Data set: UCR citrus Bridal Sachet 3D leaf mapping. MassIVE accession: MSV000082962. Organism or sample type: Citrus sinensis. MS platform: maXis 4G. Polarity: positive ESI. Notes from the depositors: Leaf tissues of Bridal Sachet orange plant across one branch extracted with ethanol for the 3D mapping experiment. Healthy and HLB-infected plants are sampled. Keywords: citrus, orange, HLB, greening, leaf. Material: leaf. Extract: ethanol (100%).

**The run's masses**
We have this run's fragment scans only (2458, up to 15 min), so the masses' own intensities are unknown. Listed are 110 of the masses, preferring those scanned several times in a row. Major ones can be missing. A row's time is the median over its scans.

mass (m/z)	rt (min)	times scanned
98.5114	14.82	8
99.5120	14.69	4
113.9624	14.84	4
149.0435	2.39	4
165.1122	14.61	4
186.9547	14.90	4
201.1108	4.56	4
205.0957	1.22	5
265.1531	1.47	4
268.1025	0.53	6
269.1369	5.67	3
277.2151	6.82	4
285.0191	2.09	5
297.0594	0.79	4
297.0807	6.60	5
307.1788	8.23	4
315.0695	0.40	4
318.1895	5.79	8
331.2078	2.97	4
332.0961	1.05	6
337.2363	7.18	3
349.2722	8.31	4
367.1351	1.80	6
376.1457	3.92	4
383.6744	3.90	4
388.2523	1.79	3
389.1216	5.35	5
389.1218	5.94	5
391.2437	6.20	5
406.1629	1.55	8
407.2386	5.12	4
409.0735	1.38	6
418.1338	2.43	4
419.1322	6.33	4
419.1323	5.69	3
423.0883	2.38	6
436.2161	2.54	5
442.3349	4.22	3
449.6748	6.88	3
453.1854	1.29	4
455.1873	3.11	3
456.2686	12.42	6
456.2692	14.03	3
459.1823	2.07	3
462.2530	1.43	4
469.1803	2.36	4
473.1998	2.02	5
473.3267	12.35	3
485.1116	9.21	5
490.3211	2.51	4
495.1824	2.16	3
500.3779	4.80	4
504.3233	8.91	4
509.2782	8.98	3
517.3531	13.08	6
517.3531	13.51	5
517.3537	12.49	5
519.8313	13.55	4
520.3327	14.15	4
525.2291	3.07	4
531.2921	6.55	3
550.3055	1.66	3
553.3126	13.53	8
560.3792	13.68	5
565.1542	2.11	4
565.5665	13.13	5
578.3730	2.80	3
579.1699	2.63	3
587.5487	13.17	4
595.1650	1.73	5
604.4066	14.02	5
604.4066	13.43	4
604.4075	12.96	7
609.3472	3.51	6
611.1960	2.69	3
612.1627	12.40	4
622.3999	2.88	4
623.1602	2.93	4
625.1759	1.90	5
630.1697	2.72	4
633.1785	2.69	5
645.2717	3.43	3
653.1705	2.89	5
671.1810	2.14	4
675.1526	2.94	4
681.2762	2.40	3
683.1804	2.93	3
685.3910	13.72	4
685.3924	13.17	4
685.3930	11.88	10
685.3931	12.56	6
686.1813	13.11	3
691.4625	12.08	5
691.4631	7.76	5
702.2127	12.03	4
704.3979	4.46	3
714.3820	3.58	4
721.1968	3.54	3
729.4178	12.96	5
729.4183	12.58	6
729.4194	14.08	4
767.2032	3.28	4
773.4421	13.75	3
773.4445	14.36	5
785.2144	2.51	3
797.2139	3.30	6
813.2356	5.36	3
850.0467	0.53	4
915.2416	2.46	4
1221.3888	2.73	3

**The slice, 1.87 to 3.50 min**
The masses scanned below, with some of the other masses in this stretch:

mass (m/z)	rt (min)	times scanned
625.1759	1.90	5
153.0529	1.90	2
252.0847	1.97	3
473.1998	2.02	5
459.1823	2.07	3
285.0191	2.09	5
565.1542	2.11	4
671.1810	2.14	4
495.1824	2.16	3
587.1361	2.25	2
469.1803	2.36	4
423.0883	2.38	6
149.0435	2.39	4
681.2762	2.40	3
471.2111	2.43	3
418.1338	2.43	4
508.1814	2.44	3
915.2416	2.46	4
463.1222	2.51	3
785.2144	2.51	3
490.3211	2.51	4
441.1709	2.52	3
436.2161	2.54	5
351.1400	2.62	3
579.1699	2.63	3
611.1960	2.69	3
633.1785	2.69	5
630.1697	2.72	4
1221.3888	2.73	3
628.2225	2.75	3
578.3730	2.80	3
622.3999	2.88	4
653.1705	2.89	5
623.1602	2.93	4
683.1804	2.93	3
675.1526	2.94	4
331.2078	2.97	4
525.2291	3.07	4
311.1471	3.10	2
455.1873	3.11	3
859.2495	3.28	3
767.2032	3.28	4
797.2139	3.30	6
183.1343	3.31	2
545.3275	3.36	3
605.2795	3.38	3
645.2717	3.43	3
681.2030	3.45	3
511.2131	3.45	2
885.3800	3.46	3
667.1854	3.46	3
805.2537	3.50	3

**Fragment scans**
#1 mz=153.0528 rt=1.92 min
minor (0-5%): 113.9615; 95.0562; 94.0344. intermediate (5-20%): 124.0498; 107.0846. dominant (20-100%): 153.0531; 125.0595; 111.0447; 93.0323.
Vanillin, COc1cc(C=O)ccc1O; C8H8O3, [M+H]+. No standard was run. Class: Phenols.
Peaks:
- 153.0531: precursor
- 125.0595: C7H9O2+ loss of CO
- 111.0447: C6H7O2+ loss of C2H2O
- 93.0323: C6H5O+ loss of C2H4O2
Possible structures for C8H8O3 [M+H]+ (probability):
- 0.92 Vanillin, COc1cc(C=O)ccc1O
- 0.08 not listed

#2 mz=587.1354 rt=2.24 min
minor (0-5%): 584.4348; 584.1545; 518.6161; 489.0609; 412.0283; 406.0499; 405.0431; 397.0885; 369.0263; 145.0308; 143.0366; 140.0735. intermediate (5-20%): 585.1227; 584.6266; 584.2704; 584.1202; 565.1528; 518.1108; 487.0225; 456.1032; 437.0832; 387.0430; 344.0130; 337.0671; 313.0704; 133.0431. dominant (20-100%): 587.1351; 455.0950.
The ion is C26H28NaO14+.
Peaks:
- 587.1351: precursor
- 412.0283: C16H12O13+•
- 313.0704: C17H13O6+

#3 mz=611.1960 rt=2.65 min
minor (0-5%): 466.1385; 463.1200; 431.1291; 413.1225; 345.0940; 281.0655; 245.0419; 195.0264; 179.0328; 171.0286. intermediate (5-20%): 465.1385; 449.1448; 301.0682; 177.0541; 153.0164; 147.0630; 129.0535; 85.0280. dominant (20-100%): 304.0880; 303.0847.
Hesperidin, C28H34O15, [M+H]+, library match (level 2). SMILES C1(C)OC(OCC2OC(Oc3cc(O)c4c(c3)OC(c3ccc(OC)c(O)c3)CC4=O)C(O)C(O)C2O)C(O)C(O)C1O Could also be Neohesperidin (COc1ccc(C2CC(=O)c3c(O)cc(OC4OC(CO)C(O)C(O)C4OC4OC(C)C(O)C(O)C4O)cc3O2)cc1O). Class: Phenylpropanoids and polyketides > Flavonoids.
Peaks:
- 465.1385: C22H25O11+
- 449.1448: C22H25O10+
- 413.1225: C22H21O8+
- 345.0940: C18H17O7+
- 303.0847: C16H15O6+
- 301.0682: C16H13O6+
- 281.0655: C13H13O7+
- 245.0419: C13H9O5+
- 179.0328: C9H7O4+
- 177.0541: C10H9O3+
- 171.0286: C7H7O5+
- 153.0164: C7H5O4+
- 129.0535: C6H9O3+
- 85.0280: C4H5O2+

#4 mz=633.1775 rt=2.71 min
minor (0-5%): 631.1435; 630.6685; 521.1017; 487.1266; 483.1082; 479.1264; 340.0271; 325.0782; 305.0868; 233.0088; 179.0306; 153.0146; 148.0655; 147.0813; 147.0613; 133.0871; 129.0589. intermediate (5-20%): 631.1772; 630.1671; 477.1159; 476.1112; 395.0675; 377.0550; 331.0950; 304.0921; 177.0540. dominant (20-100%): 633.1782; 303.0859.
Elutes with scan 3, and together they fit one molecule, C28H34O15, as [M+H]+ there and [M+Na]+ here. So this ion is probably C28H34NaO15+.
Peaks:
- 633.1782: precursor
- 479.1264: C24H24NaO9+
- 305.0868: C12H17O9+
- 303.0859: C16H15O6+
- 179.0306: C7H8NaO4+
- 177.0540: C10H9O3+
- 153.0146: C5H6NaO4+
Possible structures for C28H34O15 [M+Na]+ (probability):
- 0.10 Hesperidin, COc1ccc(C2CC(=O)c3c(O)cc(OC4OC(COC5OC(C)C(O)C(O)C5O)C(O)C(O)C4O)cc3O2)cc1O
- 0.04 Clematin, COc1cc(C2CC(=O)c3c(O)cc(OC4OC(COC5OC(C)C(O)C(O)C5O)C(O)C(O)C4O)cc3O2)ccc1O
- 0.03 Neohesperidin, COc1ccc(C2CC(=O)c3c(O)cc(OC4OC(CO)C(O)C(O)C4OC4OC(C)C(O)C(O)C4O)cc3O2)cc1O
- 0.83 not listed

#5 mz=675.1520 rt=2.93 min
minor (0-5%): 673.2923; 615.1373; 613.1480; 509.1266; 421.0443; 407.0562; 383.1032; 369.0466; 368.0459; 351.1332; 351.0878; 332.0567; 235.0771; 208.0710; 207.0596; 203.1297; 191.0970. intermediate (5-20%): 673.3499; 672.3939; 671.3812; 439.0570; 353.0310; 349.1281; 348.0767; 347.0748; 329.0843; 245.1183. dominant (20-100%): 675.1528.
Likely formula C29H32O17 ([M+Na]+, ion C29H32NaO17+).
Peaks:
- 675.1528: precursor
- 613.1480: C28H30NaO14+ loss of CH2O3
- 369.0466: C15H13O11+
- 349.1281: C18H21O7+
- 235.0771: C7H16NaO7+
Possible structures for C29H32O17 [M+Na]+ (probability):
- 0.43 COc1cc(-c2oc3c(OC)c(O)cc(O)c3c(=O)c2OC2OC(COC(=O)CC(C)(O)CC(=O)O)C(O)C(O)C2O)ccc1O
- 0.57 not listed

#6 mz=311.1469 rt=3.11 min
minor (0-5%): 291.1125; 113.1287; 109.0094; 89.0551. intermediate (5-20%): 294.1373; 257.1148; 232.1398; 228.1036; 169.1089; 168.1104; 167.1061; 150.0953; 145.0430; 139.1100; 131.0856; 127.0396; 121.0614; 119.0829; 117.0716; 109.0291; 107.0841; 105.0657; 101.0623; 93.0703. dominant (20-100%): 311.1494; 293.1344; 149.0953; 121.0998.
The ion is C16H23O6+.
Peaks:
- 311.1494: precursor
- 257.1148: C16H17O3+ loss of 3 H2O
- 167.1061: C10H15O2+
- 149.0953: C10H13O+
- 139.1100: C9H15O+
- 131.0856: C10H11+
- 127.0396: C6H7O3+
- 121.0998: C9H13+
- 109.0291: C6H5O2+
- 107.0841: C8H11+
- 93.0703: C7H9+

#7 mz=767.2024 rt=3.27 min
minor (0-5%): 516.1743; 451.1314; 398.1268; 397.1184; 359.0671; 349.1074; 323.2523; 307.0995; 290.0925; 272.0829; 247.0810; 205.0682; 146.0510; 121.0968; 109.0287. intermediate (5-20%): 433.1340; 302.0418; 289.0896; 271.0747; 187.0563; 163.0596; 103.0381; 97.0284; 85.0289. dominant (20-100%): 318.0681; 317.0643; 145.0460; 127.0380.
Likely formula C34H38O20 ([M+H]+, ion C34H39O20+).
Peaks:
- 433.1340: C18H25O12+
- 317.0643: C16H13O7+
- 289.0896: C12H17O8+
- 271.0747: C19H11O2+
- 163.0596: C6H11O5+
- 127.0380: C6H7O3+
- 103.0381: C4H7O3+
- 97.0284: C5H5O2+
- 85.0289: C4H5O2+
Possible structures for C34H38O20 [M+H]+ (probability):
- 0.11 COc1cc(-c2oc3cc(O)cc(O)c3c(=O)c2OC2OC(COC(=O)CC(C)(O)CC(=O)O)C(O)C(O)C2OC2OC(C)C(=O)C(O)C2O)ccc1O (in silico)
- 0.89 not listed

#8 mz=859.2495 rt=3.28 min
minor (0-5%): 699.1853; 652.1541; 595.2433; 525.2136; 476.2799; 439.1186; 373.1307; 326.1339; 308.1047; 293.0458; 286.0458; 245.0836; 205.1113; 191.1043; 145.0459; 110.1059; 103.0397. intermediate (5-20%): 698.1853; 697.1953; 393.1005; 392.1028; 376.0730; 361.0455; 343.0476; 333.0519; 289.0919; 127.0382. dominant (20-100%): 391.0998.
Likely formula C37H46O23 ([M+H]+, ion C37H47O23+).
Peaks:
- 697.1953: C31H37O18+
- 393.1005: C15H21O12+
- 391.0998: C19H19O9+
- 343.0476: C10H15O13+
- 289.0919: C12H17O8+
- 127.0382: C6H7O3+
Possible structures for C37H46O23 [M+H]+ (probability):
- 0.15 COc1cc(-c2oc3c(OC)c(O)c(OC)c(OC)c3c(=O)c2OC2OC(COC(=O)CC(C)(O)CC(=O)OC3OC(CO)C(O)C(O)C3O)C(O)C(O)C2O)ccc1O
- 0.85 not listed

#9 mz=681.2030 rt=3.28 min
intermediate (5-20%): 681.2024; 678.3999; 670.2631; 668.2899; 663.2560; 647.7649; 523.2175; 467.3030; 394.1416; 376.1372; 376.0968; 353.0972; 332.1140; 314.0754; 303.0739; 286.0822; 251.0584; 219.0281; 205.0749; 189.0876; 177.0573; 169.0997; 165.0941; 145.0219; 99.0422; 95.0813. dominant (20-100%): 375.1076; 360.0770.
Best ion formula, uncertain: C31H37O17+.
Peaks:
- 681.2024: precursor
- 376.1372: C16H24O10+•
- 376.0968: C15H20O11+•
- 375.1076: C19H19O8+
- 314.0754: C17H14O6+•
- 286.0822: C16H14O5+•
- 219.0281: C11H7O5+
- 169.0997: C13H13+

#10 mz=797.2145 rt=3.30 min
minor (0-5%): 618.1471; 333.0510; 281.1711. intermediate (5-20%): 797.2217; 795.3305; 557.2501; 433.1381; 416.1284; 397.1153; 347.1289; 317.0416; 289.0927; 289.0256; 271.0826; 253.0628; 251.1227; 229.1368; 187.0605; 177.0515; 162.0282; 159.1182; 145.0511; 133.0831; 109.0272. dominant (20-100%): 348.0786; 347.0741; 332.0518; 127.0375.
Best ion formula, uncertain: C35H41O21+. A better scan would help confirm this.
Peaks:
- 397.1153: C11H25O15+
- 347.1289: C22H19O4+
- 347.0741: C17H15O8+
- 332.0518: C16H12O8+•
- 289.0927: C12H17O8+
- 187.0605: C8H11O5+
- 127.0375: C6H7O3+
- 109.0272: C6H5O2+

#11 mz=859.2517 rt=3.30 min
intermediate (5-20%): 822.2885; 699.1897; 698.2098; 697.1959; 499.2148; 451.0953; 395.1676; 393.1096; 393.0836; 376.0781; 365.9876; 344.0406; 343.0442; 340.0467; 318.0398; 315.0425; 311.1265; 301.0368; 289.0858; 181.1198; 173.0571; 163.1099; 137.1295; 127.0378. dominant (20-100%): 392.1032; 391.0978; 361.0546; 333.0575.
Best ion formula, uncertain: C37H47O23+.
Peaks:
- 697.1959: C31H37O18+
- 499.2148: C24H35O11+
- 395.1676: C20H27O8+
- 393.1096: C26H17O4+
- 393.0836: C11H21O15+
- 361.0546: C17H13O9+
- 343.0442: C17H11O8+
- 333.0575: C16H13O8+
- 311.1265: C19H19O4+
- 301.0368: C8H13O12+
- 289.0858: C19H13O3+
- 163.1099: C11H15O+
- 127.0378: C6H7O3+

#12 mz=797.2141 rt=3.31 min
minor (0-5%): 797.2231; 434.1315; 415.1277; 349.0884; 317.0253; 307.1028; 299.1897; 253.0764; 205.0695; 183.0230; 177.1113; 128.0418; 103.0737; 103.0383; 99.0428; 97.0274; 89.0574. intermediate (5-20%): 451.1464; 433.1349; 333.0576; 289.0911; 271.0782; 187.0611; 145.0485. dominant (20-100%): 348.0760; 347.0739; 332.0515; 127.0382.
Likely formula C35H40O21 ([M+H]+, ion C35H41O21+).
Peaks:
- 451.1464: C18H27O13+
- 433.1349: C18H25O12+
- 349.0884: C17H17O8+
- 347.0739: C17H15O8+
- 332.0515: C16H12O8+•
- 289.0911: C12H17O8+
- 271.0782: C12H15O7+
- 205.0695: C8H13O6+
- 145.0485: C6H9O4+
- 127.0382: C6H7O3+
- 103.0383: C4H7O3+

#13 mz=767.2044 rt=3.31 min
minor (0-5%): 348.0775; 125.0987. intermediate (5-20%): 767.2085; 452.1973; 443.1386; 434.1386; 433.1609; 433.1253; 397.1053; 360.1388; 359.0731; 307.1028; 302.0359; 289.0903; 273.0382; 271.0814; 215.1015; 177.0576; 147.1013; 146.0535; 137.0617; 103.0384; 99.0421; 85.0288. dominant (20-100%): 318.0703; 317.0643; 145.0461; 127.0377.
Likely formula C34H38O20 ([M+H]+, ion C34H39O20+).
Peaks:
- 767.2085: precursor
- 443.1386: C16H27O14+
- 433.1609: C26H25O6+
- 433.1253: C25H21O7+
- 397.1053: C25H17O5+
- 359.0731: C18H15O8+
- 317.0643: C16H13O7+
- 307.1028: C12H19O9+
- 289.0903: C12H17O8+
- 273.0382: C14H9O6+
- 271.0814: C12H15O7+
- 147.1013: C7H15O3+
- 127.0377: C6H7O3+
- 103.0384: C4H7O3+
- 85.0288: C4H5O2+
Possible structures for C34H38O20 [M+H]+ (probability):
- 0.11 COc1cc(-c2oc3cc(O)cc(O)c3c(=O)c2OC2OC(COC(=O)CC(C)(O)CC(=O)O)C(O)C(O)C2OC2OC(C)C(=O)C(O)C2O)ccc1O (in silico)
- 0.89 not listed

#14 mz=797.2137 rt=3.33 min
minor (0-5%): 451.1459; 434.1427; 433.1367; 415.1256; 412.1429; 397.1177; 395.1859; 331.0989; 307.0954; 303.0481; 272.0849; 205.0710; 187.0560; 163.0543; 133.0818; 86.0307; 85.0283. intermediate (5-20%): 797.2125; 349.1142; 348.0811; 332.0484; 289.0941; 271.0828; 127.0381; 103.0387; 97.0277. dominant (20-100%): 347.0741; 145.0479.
Likely formula C35H40O21 ([M+H]+, ion C35H41O21+).
Peaks:
- 797.2125: precursor
- 349.1142: C14H21O10+
- 348.0811: C17H16O8+•
- 347.0741: C17H15O8+
- 307.0954: C19H15O4+
- 205.0710: C8H13O6+
- 145.0479: C6H9O4+
- 127.0381: C6H7O3+
- 103.0387: C4H7O3+
- 97.0277: C5H5O2+

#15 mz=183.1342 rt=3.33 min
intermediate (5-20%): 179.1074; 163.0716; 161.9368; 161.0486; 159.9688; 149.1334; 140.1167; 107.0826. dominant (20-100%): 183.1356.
Best ion formula, uncertain: C9H20NaO2+. Another ion of the same compound would help confirm this.

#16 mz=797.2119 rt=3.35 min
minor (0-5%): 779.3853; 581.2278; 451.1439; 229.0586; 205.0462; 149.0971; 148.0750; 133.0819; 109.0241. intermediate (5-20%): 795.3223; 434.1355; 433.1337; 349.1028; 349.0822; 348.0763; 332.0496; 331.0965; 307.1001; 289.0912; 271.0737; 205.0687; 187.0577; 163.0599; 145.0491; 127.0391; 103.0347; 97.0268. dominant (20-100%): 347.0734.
Likely formula C35H40O21 ([M+H]+, ion C35H41O21+).
Peaks:
- 451.1439: C18H27O13+
- 433.1337: C18H25O12+
- 347.0734: C17H15O8+
- 332.0496: C16H12O8+•
- 331.0965: C21H15O4+
- 307.1001: C12H19O9+
- 289.0912: C12H17O8+
- 271.0737: C19H11O2+
- 205.0687: C8H13O6+
- 163.0599: C6H11O5+
- 145.0491: C6H9O4+
- 127.0391: C6H7O3+
- 97.0268: C5H5O2+

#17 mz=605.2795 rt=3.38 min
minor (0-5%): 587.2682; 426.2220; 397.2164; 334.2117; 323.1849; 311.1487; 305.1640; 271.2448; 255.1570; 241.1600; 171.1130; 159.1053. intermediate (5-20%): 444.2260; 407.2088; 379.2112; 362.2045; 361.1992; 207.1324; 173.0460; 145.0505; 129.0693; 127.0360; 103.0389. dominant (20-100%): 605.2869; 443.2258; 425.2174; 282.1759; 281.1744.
Precursor loses C6H10O5 to 443.2258, C6H12O6 to 425.2174, C12H20O10 to 281.1744. By mass alone: 129.0693 C10H9+, 103.0389 C4H7O3+. Formula candidates: C29H41N4O10+ 0.15. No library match.

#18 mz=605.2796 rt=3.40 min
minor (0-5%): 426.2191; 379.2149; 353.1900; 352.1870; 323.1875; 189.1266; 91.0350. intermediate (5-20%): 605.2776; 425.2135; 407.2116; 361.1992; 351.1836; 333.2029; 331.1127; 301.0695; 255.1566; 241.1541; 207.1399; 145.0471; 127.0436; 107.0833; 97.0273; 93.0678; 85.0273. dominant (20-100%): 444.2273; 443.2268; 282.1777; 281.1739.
Precursor loses C6H10O5 to 443.2268, C6H12O6 to 425.2135, C12H20O10 to 281.1739. No confident formula. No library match.

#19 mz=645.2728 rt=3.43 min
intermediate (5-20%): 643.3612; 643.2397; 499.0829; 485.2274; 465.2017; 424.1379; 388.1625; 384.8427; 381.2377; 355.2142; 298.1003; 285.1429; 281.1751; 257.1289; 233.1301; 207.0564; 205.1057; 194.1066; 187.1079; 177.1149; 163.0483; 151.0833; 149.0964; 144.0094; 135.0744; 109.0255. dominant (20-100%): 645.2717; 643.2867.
By mass alone: 149.0964 C10H13O+. No confident formula. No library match.

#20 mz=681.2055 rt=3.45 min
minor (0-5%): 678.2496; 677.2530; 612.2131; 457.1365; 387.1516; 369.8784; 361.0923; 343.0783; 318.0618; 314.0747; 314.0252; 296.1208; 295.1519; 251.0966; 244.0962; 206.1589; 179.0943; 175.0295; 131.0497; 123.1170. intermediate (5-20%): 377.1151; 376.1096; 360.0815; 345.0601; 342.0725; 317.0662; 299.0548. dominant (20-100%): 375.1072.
Likely formula C31H36O17 ([M+H]+, ion C31H37O17+).
Peaks:
- 375.1072: C19H19O8+
- 361.0923: C18H17O8+
- 360.0815: C18H16O8+•
- 345.0601: C17H13O8+
- 317.0662: C16H13O7+
- 299.0548: C16H11O6+

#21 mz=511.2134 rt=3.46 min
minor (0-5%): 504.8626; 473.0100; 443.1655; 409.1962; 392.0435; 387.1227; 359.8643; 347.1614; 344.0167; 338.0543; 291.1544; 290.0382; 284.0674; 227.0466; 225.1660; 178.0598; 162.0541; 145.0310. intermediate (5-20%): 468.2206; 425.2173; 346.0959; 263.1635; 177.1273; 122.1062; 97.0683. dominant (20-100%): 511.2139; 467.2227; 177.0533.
Best ion formula, uncertain: C23H36NaO11+.
Peaks:
- 511.2139: precursor
- 467.2227: C22H36NaO9+ loss of CO2
- 425.2173: C22H33O8+ loss of CH3NaO3
- 387.1227: C15H24NaO10+
- 291.1544: C15H24NaO4+
- 263.1635: C16H23O3+
- 177.1273: C12H17O+
- 177.0533: C10H9O3+

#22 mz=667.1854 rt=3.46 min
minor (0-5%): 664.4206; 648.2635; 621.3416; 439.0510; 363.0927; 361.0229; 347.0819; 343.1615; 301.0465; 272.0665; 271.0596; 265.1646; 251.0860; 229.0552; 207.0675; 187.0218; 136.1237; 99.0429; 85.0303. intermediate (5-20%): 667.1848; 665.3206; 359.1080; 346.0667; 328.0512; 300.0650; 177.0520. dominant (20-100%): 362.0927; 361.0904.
Likely formula C30H34O17 ([M+H]+, ion C30H35O17+). Class: Flavonoids.
Peaks:
- 667.1848: precursor
- 361.0904: C18H17O8+
- 359.1080: C26H15O2+
- 346.0667: C17H14O8+•
Possible structures for C30H34O17 [M+H]+ (probability):
- 0.13 COc1cc(-c2cc(=O)c3c(O)c(OC)c(OC4OC(COC(=O)CC(C)(O)CC(=O)O)C(O)C(O)C4O)c(OC)c3o2)ccc1O
- 0.09 COc1cc(-c2cc(=O)c3c(O)c(OC)c(O)c(OC)c3o2)ccc1OC1OC(COC(=O)CC(C)(O)CC(=O)O)C(O)C(O)C1O
- 0.07 COc1cc(-c2cc(=O)c3c(O)c(OC)c(OC4OC(COC(=O)CC(C)(O)CC(=O)O)C(O)C(O)C4O)cc3o2)cc(OC)c1O (in silico)
- 0.71 not listed

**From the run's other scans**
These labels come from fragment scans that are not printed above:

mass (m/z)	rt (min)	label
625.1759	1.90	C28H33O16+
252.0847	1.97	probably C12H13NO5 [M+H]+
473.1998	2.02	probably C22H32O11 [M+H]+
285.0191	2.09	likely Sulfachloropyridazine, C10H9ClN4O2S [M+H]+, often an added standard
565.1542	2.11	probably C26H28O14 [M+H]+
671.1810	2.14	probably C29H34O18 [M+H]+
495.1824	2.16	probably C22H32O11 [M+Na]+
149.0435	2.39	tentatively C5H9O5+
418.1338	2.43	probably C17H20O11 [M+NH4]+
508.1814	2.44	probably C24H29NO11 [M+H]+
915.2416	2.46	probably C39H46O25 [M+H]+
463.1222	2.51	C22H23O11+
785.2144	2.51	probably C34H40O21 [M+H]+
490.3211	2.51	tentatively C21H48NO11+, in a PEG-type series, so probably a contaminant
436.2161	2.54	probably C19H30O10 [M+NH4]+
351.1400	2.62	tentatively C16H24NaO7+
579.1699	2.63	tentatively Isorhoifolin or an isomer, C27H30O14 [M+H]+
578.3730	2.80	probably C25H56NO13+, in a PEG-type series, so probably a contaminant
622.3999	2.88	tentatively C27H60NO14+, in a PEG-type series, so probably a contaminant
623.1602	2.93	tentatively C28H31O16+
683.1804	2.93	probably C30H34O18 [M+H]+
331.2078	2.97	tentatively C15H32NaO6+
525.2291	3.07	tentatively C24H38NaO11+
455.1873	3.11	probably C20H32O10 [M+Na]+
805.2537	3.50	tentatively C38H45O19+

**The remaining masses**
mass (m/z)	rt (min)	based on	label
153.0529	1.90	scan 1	Vanillin, C8H8O3 [M+H]+
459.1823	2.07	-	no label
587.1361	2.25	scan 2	C26H28NaO14+
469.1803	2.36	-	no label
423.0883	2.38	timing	probably [M+Na]+ of the molecule that gives 418.1338 (C17H20O11)
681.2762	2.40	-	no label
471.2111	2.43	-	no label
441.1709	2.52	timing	probably [M+Na]+ of the molecule that gives 436.2161 (C19H30O10)
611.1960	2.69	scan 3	putatively Hesperidin or an isomer, C28H34O15 [M+H]+
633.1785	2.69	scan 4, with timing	probably [M+Na]+ of the molecule that gives 611.1960 (putatively Hesperidin or an isomer)
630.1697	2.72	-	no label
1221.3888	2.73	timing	probably [2M+H]+ of the molecule that gives 611.1960 (putatively Hesperidin or an isomer)
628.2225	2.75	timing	probably [M+NH4]+ of the molecule that gives 611.1960 (putatively Hesperidin or an isomer)
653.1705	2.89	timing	probably [M+H]+ of the molecule that gives 675.1526 (C29H32O17)
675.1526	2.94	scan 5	probably C29H32O17 [M+Na]+
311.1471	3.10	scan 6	C16H23O6+
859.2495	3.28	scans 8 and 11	probably C37H46O23 [M+H]+
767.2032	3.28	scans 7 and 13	probably C34H38O20 [M+H]+
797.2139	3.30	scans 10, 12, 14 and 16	probably C35H40O21 [M+H]+
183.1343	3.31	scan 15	tentatively C9H20NaO2+
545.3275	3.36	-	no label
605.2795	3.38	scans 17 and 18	no label
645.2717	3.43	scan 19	no label
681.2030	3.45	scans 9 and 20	probably C31H36O17 [M+H]+
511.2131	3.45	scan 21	tentatively C23H36NaO11+
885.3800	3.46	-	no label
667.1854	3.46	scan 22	probably C30H34O17 [M+H]+

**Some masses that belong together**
- At 2.43 min, 2 masses probably come from one molecule, C17H20O11: 418.1338 [M+NH4]+ and 423.0883 [M+Na]+.
- At 2.54 min, 2 masses probably come from one molecule, C19H30O10: 436.2161 [M+NH4]+ and 441.1709 [M+Na]+.
- At 2.69 min, 4 masses probably come from one molecule, putatively Hesperidin or an isomer (C28H34O15): 611.1960 [M+H]+, 633.1785 [M+Na]+, 628.2225 [M+NH4]+ and 1221.3888 [2M+H]+.
- At 2.94 min, 2 masses probably come from one molecule, C29H32O17: 675.1526 [M+Na]+ and 653.1705 [M+H]+.